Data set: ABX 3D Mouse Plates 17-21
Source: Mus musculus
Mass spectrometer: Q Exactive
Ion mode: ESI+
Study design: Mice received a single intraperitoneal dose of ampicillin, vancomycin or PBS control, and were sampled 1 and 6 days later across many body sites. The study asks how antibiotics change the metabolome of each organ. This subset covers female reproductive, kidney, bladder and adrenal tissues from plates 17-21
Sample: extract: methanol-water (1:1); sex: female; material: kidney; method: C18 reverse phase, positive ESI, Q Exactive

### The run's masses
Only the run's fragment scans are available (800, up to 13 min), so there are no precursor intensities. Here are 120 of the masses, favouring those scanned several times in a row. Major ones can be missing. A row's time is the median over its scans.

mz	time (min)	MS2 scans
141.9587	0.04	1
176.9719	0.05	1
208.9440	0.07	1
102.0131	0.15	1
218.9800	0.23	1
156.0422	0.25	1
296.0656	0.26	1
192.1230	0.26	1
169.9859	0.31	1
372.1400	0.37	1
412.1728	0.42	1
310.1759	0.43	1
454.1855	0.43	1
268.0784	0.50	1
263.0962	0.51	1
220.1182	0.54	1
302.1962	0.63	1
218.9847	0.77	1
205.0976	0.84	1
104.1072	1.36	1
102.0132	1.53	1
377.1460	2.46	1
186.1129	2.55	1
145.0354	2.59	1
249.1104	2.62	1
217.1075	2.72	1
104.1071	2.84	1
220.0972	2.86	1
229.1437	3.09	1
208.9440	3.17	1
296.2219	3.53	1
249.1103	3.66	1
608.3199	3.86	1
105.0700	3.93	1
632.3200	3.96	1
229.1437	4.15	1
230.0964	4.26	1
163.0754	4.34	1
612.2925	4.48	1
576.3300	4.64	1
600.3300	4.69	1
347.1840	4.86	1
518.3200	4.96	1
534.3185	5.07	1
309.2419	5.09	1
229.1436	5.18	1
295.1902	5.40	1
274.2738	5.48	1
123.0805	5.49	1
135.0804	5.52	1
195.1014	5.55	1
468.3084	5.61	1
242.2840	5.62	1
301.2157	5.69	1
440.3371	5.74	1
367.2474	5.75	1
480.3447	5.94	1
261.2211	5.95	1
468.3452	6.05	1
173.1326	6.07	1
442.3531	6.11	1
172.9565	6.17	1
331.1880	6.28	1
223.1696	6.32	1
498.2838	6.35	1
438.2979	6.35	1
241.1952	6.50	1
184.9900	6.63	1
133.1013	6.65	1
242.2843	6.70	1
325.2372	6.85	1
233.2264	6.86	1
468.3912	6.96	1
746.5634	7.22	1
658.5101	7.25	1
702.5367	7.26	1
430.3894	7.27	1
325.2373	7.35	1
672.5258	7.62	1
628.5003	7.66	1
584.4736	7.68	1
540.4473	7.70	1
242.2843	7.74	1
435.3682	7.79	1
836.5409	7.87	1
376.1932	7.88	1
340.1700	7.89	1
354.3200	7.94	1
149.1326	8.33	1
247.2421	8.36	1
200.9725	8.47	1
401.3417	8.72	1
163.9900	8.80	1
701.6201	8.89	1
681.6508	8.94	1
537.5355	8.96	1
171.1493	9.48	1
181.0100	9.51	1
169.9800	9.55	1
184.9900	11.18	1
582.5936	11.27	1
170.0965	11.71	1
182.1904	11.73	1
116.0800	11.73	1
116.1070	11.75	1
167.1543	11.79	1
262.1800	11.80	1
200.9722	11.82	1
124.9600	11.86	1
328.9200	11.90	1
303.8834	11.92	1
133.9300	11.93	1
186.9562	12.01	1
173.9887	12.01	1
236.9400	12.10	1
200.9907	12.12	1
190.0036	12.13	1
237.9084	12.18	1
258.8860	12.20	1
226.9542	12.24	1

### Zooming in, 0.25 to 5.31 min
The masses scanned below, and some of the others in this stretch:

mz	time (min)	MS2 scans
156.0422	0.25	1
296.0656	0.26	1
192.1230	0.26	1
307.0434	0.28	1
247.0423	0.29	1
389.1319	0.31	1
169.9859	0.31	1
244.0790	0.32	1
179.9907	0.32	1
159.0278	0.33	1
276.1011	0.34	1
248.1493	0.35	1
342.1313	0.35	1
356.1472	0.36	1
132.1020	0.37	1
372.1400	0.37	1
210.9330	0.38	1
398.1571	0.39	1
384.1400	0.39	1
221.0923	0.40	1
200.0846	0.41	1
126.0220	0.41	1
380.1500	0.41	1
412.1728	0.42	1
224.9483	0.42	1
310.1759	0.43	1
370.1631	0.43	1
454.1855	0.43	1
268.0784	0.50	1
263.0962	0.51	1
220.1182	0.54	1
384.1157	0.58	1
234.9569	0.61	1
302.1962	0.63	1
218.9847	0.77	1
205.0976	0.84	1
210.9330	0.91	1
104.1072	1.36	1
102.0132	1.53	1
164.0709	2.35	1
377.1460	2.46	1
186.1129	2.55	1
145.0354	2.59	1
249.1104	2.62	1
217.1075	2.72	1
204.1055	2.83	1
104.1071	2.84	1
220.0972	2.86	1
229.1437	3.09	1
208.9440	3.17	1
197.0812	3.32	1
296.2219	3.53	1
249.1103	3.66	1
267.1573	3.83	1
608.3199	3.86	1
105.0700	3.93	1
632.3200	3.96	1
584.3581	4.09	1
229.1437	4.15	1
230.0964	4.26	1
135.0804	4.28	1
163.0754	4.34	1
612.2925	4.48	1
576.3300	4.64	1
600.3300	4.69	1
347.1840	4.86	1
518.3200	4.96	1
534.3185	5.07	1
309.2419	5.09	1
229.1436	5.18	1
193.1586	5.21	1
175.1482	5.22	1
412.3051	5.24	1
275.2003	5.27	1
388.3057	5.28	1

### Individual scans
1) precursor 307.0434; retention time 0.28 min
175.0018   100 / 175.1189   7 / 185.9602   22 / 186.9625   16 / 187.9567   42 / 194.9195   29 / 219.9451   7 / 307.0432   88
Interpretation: Best ion formula, uncertain: C10H12KN4O5+. Another ion of the same compound would help confirm this.
Peak assignments: 307.0432 = C10H12KN4O5+ (precursor) | 175.0018 = C5H4KN4O+

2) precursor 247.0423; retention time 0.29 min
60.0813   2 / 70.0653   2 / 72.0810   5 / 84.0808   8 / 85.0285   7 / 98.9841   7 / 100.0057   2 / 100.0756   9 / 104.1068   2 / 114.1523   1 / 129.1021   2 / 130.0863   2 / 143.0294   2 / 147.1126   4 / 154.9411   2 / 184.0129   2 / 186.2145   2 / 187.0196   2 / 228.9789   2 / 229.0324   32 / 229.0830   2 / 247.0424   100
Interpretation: Mass differences fit H2O to 229.0324. Fragments with one fitting formula: 85.0285 C4H5O2+. Possible markers: 85.0285 (the acylcarnitine marker).

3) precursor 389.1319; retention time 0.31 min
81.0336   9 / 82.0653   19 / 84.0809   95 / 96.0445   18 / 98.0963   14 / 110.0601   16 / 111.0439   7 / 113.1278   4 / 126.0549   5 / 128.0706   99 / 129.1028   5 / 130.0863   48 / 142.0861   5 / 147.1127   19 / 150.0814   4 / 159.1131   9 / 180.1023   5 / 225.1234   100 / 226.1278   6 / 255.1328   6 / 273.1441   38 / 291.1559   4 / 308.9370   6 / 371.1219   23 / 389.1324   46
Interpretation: Ion C12H26N2O10P+, likely [M+H]+ of C12H25N2O10P; structure open.
Peak assignments: 389.1324 = C12H26N2O10P+ (precursor) | 371.1219 = C12H24N2O9P+ | 291.1559 = C12H23N2O6+ | 225.1234 = C11H17N2O3+ | 180.1023 = C10H14NO2+ | 159.1131 = C7H15N2O2+ | 147.1127 = C6H15N2O2+ | 142.0861 = C7H12NO2+ | 130.0863 = C6H12NO2+ | 129.1028 = C6H13N2O+ | 128.0706 = C6H10NO2+ | 126.0549 = C6H8NO2+ | 111.0439 = C6H7O2+ | 110.0601 = C6H8NO+ | 98.0963 = C6H12N+ | 96.0445 = C5H6NO+ | 84.0809 = C5H10N+ | 82.0653 = C5H8N+ | 81.0336 = C5H5O+

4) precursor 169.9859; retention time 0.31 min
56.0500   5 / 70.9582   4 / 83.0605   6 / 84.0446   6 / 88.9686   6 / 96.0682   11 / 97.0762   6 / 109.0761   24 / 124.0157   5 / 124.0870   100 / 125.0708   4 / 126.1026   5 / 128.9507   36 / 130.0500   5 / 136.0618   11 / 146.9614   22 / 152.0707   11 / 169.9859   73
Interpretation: Reads as inorganic or metal-containing ion. A better scan would help confirm this.

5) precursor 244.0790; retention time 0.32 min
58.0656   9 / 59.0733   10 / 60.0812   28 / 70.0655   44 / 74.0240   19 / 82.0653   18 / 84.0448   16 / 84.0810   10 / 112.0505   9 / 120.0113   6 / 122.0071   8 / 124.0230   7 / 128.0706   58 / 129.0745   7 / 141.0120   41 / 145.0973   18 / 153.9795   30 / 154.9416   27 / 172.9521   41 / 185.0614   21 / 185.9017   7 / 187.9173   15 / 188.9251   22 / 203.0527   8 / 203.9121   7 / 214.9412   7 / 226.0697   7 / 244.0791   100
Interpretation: Best ion formula, uncertain: C8H15NNaO6+. A better scan would help confirm this.

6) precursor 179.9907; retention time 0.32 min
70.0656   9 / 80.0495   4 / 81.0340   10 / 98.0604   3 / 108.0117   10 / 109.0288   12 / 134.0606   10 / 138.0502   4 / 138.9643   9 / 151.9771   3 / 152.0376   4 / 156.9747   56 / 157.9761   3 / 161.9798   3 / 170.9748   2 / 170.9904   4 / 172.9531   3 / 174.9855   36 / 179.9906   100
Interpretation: Reads as inorganic or metal-containing ion. A better scan would help confirm this.

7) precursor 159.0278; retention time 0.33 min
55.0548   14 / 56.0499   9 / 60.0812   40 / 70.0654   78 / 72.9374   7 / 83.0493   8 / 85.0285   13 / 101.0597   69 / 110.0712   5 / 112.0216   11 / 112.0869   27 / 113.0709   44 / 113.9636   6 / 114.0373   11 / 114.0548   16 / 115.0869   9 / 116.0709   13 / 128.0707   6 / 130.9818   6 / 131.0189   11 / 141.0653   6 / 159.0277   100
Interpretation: Reads as inorganic or metal-containing ion. A better scan would help confirm this.

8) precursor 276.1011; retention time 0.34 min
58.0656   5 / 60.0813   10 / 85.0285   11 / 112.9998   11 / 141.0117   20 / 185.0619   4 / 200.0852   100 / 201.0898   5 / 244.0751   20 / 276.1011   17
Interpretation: Mass differences fit CH4O to 244.0751. Fragments with one fitting formula: 85.0285 C4H5O2+, 60.0813 C3H10N+, 58.0656 C3H8N+. Candidate ion formulas, none certain: C10H18N3O4S+ 0.47.

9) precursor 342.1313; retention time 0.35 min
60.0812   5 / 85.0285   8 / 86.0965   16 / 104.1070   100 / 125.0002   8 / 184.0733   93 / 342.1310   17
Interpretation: Ion C12H25NO8P+, likely [M+H]+ of C12H24NO8P; structure open. Class: Glycerophospholipids.
Peak assignments: 342.1310 = C12H25NO8P+ (precursor) | 184.0733 = C5H15NO4P+ | 125.0002 = C2H6O4P+ | 104.1070 = C5H14NO+ | 86.0965 = C5H12N+ | 85.0285 = C4H5O2+ | 60.0812 = C3H10N+
Possible structures (probability): CC(=O)OCC(COP(=O)([O-])OCC[N+](C)(C)C)OC(C)=O as [M+H]+: 0.48 | CC(=O)OC(C)C(=O)OCCOP(=O)(O)OCC[N+](C)(C)C as [M+H]+: 0.06 | none of these: 0.46

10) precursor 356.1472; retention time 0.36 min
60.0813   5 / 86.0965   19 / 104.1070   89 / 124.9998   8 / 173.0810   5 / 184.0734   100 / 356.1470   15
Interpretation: A weak lead: LPC 5:1;O, C13H26NO8P, [M+H]+.
Peak assignments: 356.1470 = C13H27NO8P+ (precursor) | 184.0734 = C5H15NO4P+ | 173.0810 = C8H13O4+ | 124.9998 = C2H6O4P+ | 104.1070 = C5H14NO+ | 86.0965 = C5H12N+ | 60.0813 = C3H10N+

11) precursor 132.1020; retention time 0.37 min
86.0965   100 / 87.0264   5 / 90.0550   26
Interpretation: Tentatively Leucine, CC(C)CC(N)C(=O)O or a related isomer (C6H13NO2, [M+H]+). Class: Carboxylic acids and derivatives.
Peak assignments: 90.0550 = C3H8NO2+ | 86.0965 = C5H12N+

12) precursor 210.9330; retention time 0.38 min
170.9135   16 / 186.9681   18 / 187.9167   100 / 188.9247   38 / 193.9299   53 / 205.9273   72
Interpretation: Reads as inorganic or metal-containing ion.

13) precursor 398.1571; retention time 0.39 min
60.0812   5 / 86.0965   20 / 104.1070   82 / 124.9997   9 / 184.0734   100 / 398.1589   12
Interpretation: A weak lead: LPC 7:2;O2, C15H28NO9P, [M+H]+.
Peak assignments: 398.1589 = C15H29NO9P+ (precursor) | 184.0734 = C5H15NO4P+ | 124.9997 = C2H6O4P+ | 104.1070 = C5H14NO+ | 86.0965 = C5H12N+ | 60.0812 = C3H10N+

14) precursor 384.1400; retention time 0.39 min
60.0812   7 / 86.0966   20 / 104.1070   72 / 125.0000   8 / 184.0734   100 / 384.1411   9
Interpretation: A weak lead: LPC 6:2;O2, C14H26NO9P, [M+H]+.
Peak assignments: 384.1411 = C14H27NO9P+ (precursor) | 184.0734 = C5H15NO4P+ | 125.0000 = C2H6O4P+ | 104.1070 = C5H14NO+ | 86.0966 = C5H12N+ | 60.0812 = C3H10N+

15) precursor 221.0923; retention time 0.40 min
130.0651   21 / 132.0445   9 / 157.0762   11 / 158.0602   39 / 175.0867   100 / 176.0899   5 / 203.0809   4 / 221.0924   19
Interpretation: [M+H]+ of C11H12N2O3; best candidate, uncertain: Oxindolylalanine, NC(CC1C(=O)Nc2ccccc21)C(=O)O. Class: Indoles and derivatives.
Peak assignments: 221.0924 = C11H13N2O3+ (precursor) | 203.0809 = C11H11N2O2+ | 175.0867 = C10H11N2O+ | 158.0602 = C10H8NO+ | 157.0762 = C10H9N2+ | 132.0445 = C8H6NO+ | 130.0651 = C9H8N+
Possible structures for C11H12N2O3 [M+H]+ (probability): Oxindolylalanine, NC(CC1C(=O)Nc2ccccc21)C(=O)O: 0.64 | O=C(O)C1CC2c3ccccc3NOC2N1: 0.04 | 2-(3-amino-2-oxo-3,4-dihydro-1H-quinolin-4-yl)acetic acid, NC1C(=O)Nc2ccccc2C1CC(=O)O: 0.04 | O=C(O)C1CC2(O)c3ccccc3NC2N1: 0.03 | none of these: 0.25

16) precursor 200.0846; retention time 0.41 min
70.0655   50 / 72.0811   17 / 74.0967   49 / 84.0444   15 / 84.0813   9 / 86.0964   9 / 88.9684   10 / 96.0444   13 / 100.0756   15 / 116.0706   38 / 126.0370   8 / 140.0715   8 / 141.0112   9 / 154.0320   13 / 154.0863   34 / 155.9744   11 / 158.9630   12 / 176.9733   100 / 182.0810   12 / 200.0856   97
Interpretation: Fragments with one fitting formula: 100.0756 C5H10NO+, 96.0444 C5H6NO+, 86.0964 C5H12N+, 84.0813 C5H10N+, 84.0444 C4H6NO+, 74.0967 C4H12N+, 72.0811 C4H10N+, 70.0655 C4H8N+. Possible markers: 70.0655 (proline immonium).

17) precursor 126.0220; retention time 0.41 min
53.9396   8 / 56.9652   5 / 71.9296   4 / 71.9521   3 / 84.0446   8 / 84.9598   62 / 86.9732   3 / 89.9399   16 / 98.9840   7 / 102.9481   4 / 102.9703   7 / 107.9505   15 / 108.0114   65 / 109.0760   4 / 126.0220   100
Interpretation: Taurine, NCCS(=O)(=O)O; C2H7NO3S, [M+H]+. No standard was run.

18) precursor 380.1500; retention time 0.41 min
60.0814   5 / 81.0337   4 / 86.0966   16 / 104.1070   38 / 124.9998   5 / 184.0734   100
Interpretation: Candidate ion formulas, none certain: C22H22NO5+ 0.77; C17H27NNaO5S+ 0.10. Assuming C22H22NO5+: fragments: 86.0966 C5H12N+, 81.0337 C5H5O+, 60.0814 C3H10N+.

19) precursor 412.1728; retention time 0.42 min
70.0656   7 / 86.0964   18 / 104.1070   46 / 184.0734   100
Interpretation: A weak lead: LPC 8:2;O2, C16H30NO9P, [M+H]+.
Peak assignments: 184.0734 = C5H15NO4P+ | 104.1070 = C5H14NO+ | 86.0964 = C5H12N+ | 70.0656 = C4H8N+

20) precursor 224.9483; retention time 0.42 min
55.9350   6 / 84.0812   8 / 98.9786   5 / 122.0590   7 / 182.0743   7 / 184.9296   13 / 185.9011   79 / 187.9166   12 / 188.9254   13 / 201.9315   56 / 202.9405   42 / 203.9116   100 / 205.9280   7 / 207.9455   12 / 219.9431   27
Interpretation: Reads as inorganic or metal-containing ion.

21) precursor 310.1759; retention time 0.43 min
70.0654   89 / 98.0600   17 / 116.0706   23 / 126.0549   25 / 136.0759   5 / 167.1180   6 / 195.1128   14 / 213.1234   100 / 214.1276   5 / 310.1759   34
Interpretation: Likely Pro-Pro-Pro, O=C(O)C1CCCN1C(=O)C1CCCN1C(=O)C1CCCN1 or a close isomer (C15H23N3O4, [M+H]+). Class: Polypeptides.
Peak assignments: 310.1759 = C15H24N3O4+ (precursor) | 213.1234 = C10H17N2O3+ | 195.1128 = C10H15N2O2+ | 167.1180 = C9H15N2O+ | 136.0759 = C8H10NO+ | 126.0549 = C6H8NO2+ | 116.0706 = C5H10NO2+ | 98.0600 = C5H8NO+ | 70.0654 = C4H8N+

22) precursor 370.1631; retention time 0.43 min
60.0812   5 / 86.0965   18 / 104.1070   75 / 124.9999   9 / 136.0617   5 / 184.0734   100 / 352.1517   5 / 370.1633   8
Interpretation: A weak lead: LPC 6:1;O, C14H28NO8P, [M+H]+.
Peak assignments: 370.1633 = C14H29NO8P+ (precursor) | 352.1517 = C14H27NO7P+ | 184.0734 = C5H15NO4P+ | 124.9999 = C2H6O4P+ | 104.1070 = C5H14NO+ | 86.0965 = C5H12N+ | 60.0812 = C3H10N+

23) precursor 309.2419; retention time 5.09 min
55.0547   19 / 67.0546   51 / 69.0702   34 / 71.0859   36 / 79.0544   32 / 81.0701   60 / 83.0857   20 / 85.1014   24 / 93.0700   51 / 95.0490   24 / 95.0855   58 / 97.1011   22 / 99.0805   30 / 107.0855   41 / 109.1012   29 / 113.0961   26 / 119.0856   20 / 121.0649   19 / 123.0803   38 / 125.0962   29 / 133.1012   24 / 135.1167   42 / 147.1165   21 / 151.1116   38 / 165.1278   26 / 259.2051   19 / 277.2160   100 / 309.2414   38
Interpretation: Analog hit: FA 18:3;O | [M+H]+ | delta +14.0157 | +CH2. Likely C19H32O3, observed as [M+H]+. Most simply one more CH2 (methylated form or homolog), position undetermined. The link is tentative.
Peak assignments: 309.2414 = C19H33O3+ (precursor) | 277.2160 = C18H29O2+ | 165.1278 = C11H17O+ | 151.1116 = C10H15O+ | 147.1165 = C11H15+ | 135.1167 = C10H15+ | 133.1012 = C10H13+ | 125.0962 = C8H13O+ | 123.0803 = C8H11O+ | 121.0649 = C8H9O+ | 119.0856 = C9H11+ | 113.0961 = C7H13O+ | 109.1012 = C8H13+ | 107.0855 = C8H11+ | 99.0805 = C6H11O+ | 97.1011 = C7H13+ | 95.0855 = C7H11+ | 95.0490 = C6H7O+ | 93.0700 = C7H9+ | 85.1014 = C6H13+ | 83.0857 = C6H11+ | 81.0701 = C6H9+ | 79.0544 = C6H7+ | 71.0859 = C5H11+ | 69.0702 = C5H9+ | 67.0546 = C5H7+ | 55.0547 = C4H7+

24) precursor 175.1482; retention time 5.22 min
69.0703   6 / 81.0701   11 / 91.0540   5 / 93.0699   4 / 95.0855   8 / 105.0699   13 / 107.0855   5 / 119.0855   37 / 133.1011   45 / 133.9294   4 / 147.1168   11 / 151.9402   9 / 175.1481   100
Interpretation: The ion is C13H19+.
Peak assignments: 175.1481 = C13H19+ (precursor) | 147.1168 = C11H15+ | 133.1011 = C10H13+ | 119.0855 = C9H11+ | 107.0855 = C8H11+ | 105.0699 = C8H9+ | 95.0855 = C7H11+ | 93.0699 = C7H9+ | 91.0540 = C7H7+ | 81.0701 = C6H9+ | 69.0703 = C5H9+
Possible structures for C13H20O [M+H-H2O]+ (probability): 2,5,5-trimethyl-1,3,6,7-tetrahydronaphthalen-2-ol, CC1(O)CC=C2C(=CCCC2(C)C)C1: 0.12 | CC1=CC2=CC(O)CC(C)(C)C2CC1 (in silico): 0.03 | none of these: 0.85

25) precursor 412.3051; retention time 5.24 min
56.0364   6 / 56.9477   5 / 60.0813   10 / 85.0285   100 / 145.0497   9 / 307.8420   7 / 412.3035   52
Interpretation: [M+H]+ of CAR 16:2;O, C23H41NO5 (rule-based lipid annotation).
Peak assignments: 412.3035 = C23H42NO5+ (precursor) | 145.0497 = C6H9O4+ | 85.0285 = C4H5O2+ | 60.0813 = C3H10N+

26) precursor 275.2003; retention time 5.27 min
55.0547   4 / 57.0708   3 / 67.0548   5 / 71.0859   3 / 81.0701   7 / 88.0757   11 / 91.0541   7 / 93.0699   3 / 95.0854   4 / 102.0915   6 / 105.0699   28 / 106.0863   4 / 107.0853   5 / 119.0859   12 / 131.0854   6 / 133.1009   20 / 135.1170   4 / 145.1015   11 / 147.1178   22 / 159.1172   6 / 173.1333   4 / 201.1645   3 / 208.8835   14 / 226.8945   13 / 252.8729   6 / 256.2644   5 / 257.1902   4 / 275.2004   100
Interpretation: The ion is C18H27O2+.
Peak assignments: 275.2004 = C18H27O2+ (precursor) | 257.1902 = C18H25O+ | 201.1645 = C15H21+ | 173.1333 = C13H17+ | 159.1172 = C12H15+ | 147.1178 = C11H15+ | 145.1015 = C11H13+ | 135.1170 = C10H15+ | 133.1009 = C10H13+ | 131.0854 = C10H11+ | 119.0859 = C9H11+ | 107.0853 = C8H11+ | 105.0699 = C8H9+ | 95.0854 = C7H11+ | 93.0699 = C7H9+ | 91.0541 = C7H7+ | 81.0701 = C6H9+ | 71.0859 = C5H11+ | 67.0548 = C5H7+ | 57.0708 = C4H9+ | 55.0547 = C4H7+

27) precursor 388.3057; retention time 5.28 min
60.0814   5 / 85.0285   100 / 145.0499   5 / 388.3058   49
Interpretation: Level 3: CAR 14:0;O | C21H41NO5 | [M+H]+.
Peak assignments: 388.3058 = C21H42NO5+ (precursor) | 145.0499 = C6H9O4+ | 85.0285 = C4H5O2+ | 60.0814 = C3H10N+

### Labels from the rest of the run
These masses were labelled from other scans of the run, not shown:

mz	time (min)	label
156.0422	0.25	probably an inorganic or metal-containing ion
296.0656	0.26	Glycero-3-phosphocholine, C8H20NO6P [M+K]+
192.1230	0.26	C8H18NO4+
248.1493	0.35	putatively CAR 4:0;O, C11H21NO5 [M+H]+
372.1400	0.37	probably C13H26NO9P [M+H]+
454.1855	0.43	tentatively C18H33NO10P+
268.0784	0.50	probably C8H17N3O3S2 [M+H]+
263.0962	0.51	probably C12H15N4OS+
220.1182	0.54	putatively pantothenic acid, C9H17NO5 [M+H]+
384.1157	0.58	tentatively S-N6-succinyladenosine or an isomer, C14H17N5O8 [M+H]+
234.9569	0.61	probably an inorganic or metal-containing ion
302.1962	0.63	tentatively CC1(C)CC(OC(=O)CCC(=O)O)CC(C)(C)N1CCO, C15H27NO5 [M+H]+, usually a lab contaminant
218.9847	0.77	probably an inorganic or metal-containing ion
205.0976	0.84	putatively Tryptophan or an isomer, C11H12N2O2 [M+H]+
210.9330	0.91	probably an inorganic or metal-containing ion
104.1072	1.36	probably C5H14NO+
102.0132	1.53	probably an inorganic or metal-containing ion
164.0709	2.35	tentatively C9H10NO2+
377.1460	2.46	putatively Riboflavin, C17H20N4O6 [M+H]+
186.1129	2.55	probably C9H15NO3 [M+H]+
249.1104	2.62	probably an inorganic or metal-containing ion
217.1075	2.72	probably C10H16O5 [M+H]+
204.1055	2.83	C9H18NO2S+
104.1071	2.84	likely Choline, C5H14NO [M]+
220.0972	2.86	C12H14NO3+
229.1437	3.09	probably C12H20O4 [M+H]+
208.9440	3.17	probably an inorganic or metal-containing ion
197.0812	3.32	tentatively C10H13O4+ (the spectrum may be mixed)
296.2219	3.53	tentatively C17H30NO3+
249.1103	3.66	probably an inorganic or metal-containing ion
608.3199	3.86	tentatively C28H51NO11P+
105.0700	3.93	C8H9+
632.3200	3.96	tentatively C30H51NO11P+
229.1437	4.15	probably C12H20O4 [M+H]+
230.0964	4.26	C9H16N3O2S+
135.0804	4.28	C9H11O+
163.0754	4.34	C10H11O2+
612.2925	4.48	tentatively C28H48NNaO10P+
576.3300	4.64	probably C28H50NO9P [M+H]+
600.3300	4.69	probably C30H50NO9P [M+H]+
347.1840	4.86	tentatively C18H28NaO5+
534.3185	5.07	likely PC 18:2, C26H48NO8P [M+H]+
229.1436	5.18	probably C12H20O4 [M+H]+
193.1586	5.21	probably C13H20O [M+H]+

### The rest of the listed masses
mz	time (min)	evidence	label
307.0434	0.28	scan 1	tentatively C10H12KN4O5+
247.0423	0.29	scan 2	not assigned
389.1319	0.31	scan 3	probably C12H25N2O10P [M+H]+
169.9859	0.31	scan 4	probably an inorganic or metal-containing ion
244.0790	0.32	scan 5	tentatively C8H15NNaO6+
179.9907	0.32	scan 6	probably an inorganic or metal-containing ion
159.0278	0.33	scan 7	probably an inorganic or metal-containing ion
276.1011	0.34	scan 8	not assigned
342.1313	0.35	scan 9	probably C12H24NO8P [M+H]+
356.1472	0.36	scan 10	tentatively LPC 5:1;O, C13H26NO8P [M+H]+
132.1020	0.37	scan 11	tentatively Leucine or an isomer, C6H13NO2 [M+H]+
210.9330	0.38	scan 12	probably an inorganic or metal-containing ion
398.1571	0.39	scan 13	tentatively LPC 7:2;O2, C15H28NO9P [M+H]+
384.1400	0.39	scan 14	tentatively LPC 6:2;O2, C14H26NO9P [M+H]+
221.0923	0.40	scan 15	tentatively Oxindolylalanine, C11H12N2O3 [M+H]+
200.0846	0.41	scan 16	not assigned
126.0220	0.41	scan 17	likely Taurine, C2H7NO3S [M+H]+
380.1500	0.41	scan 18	not assigned
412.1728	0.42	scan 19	tentatively LPC 8:2;O2, C16H30NO9P [M+H]+
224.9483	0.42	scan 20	probably an inorganic or metal-containing ion
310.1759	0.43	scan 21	likely Pro-Pro-Pro or an isomer, C15H23N3O4 [M+H]+
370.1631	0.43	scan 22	tentatively LPC 6:1;O, C14H28NO8P [M+H]+
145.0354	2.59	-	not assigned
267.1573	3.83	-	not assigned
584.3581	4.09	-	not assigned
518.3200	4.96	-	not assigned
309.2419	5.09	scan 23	probably C19H32O3 [M+H]+
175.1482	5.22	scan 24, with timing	probably [M+H-H2O]+ of the molecule that gives 193.1586 (C13H20O)
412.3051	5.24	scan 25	CAR 16:2;O, C23H41NO5 [M+H]+
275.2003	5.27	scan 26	C18H27O2+
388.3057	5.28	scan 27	CAR 14:0;O, C21H41NO5 [M+H]+

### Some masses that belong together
- At 5.21 min, 2 masses probably come from one molecule, C13H20O: 193.1586 [M+H]+ and 175.1482 [M+H-H2O]+.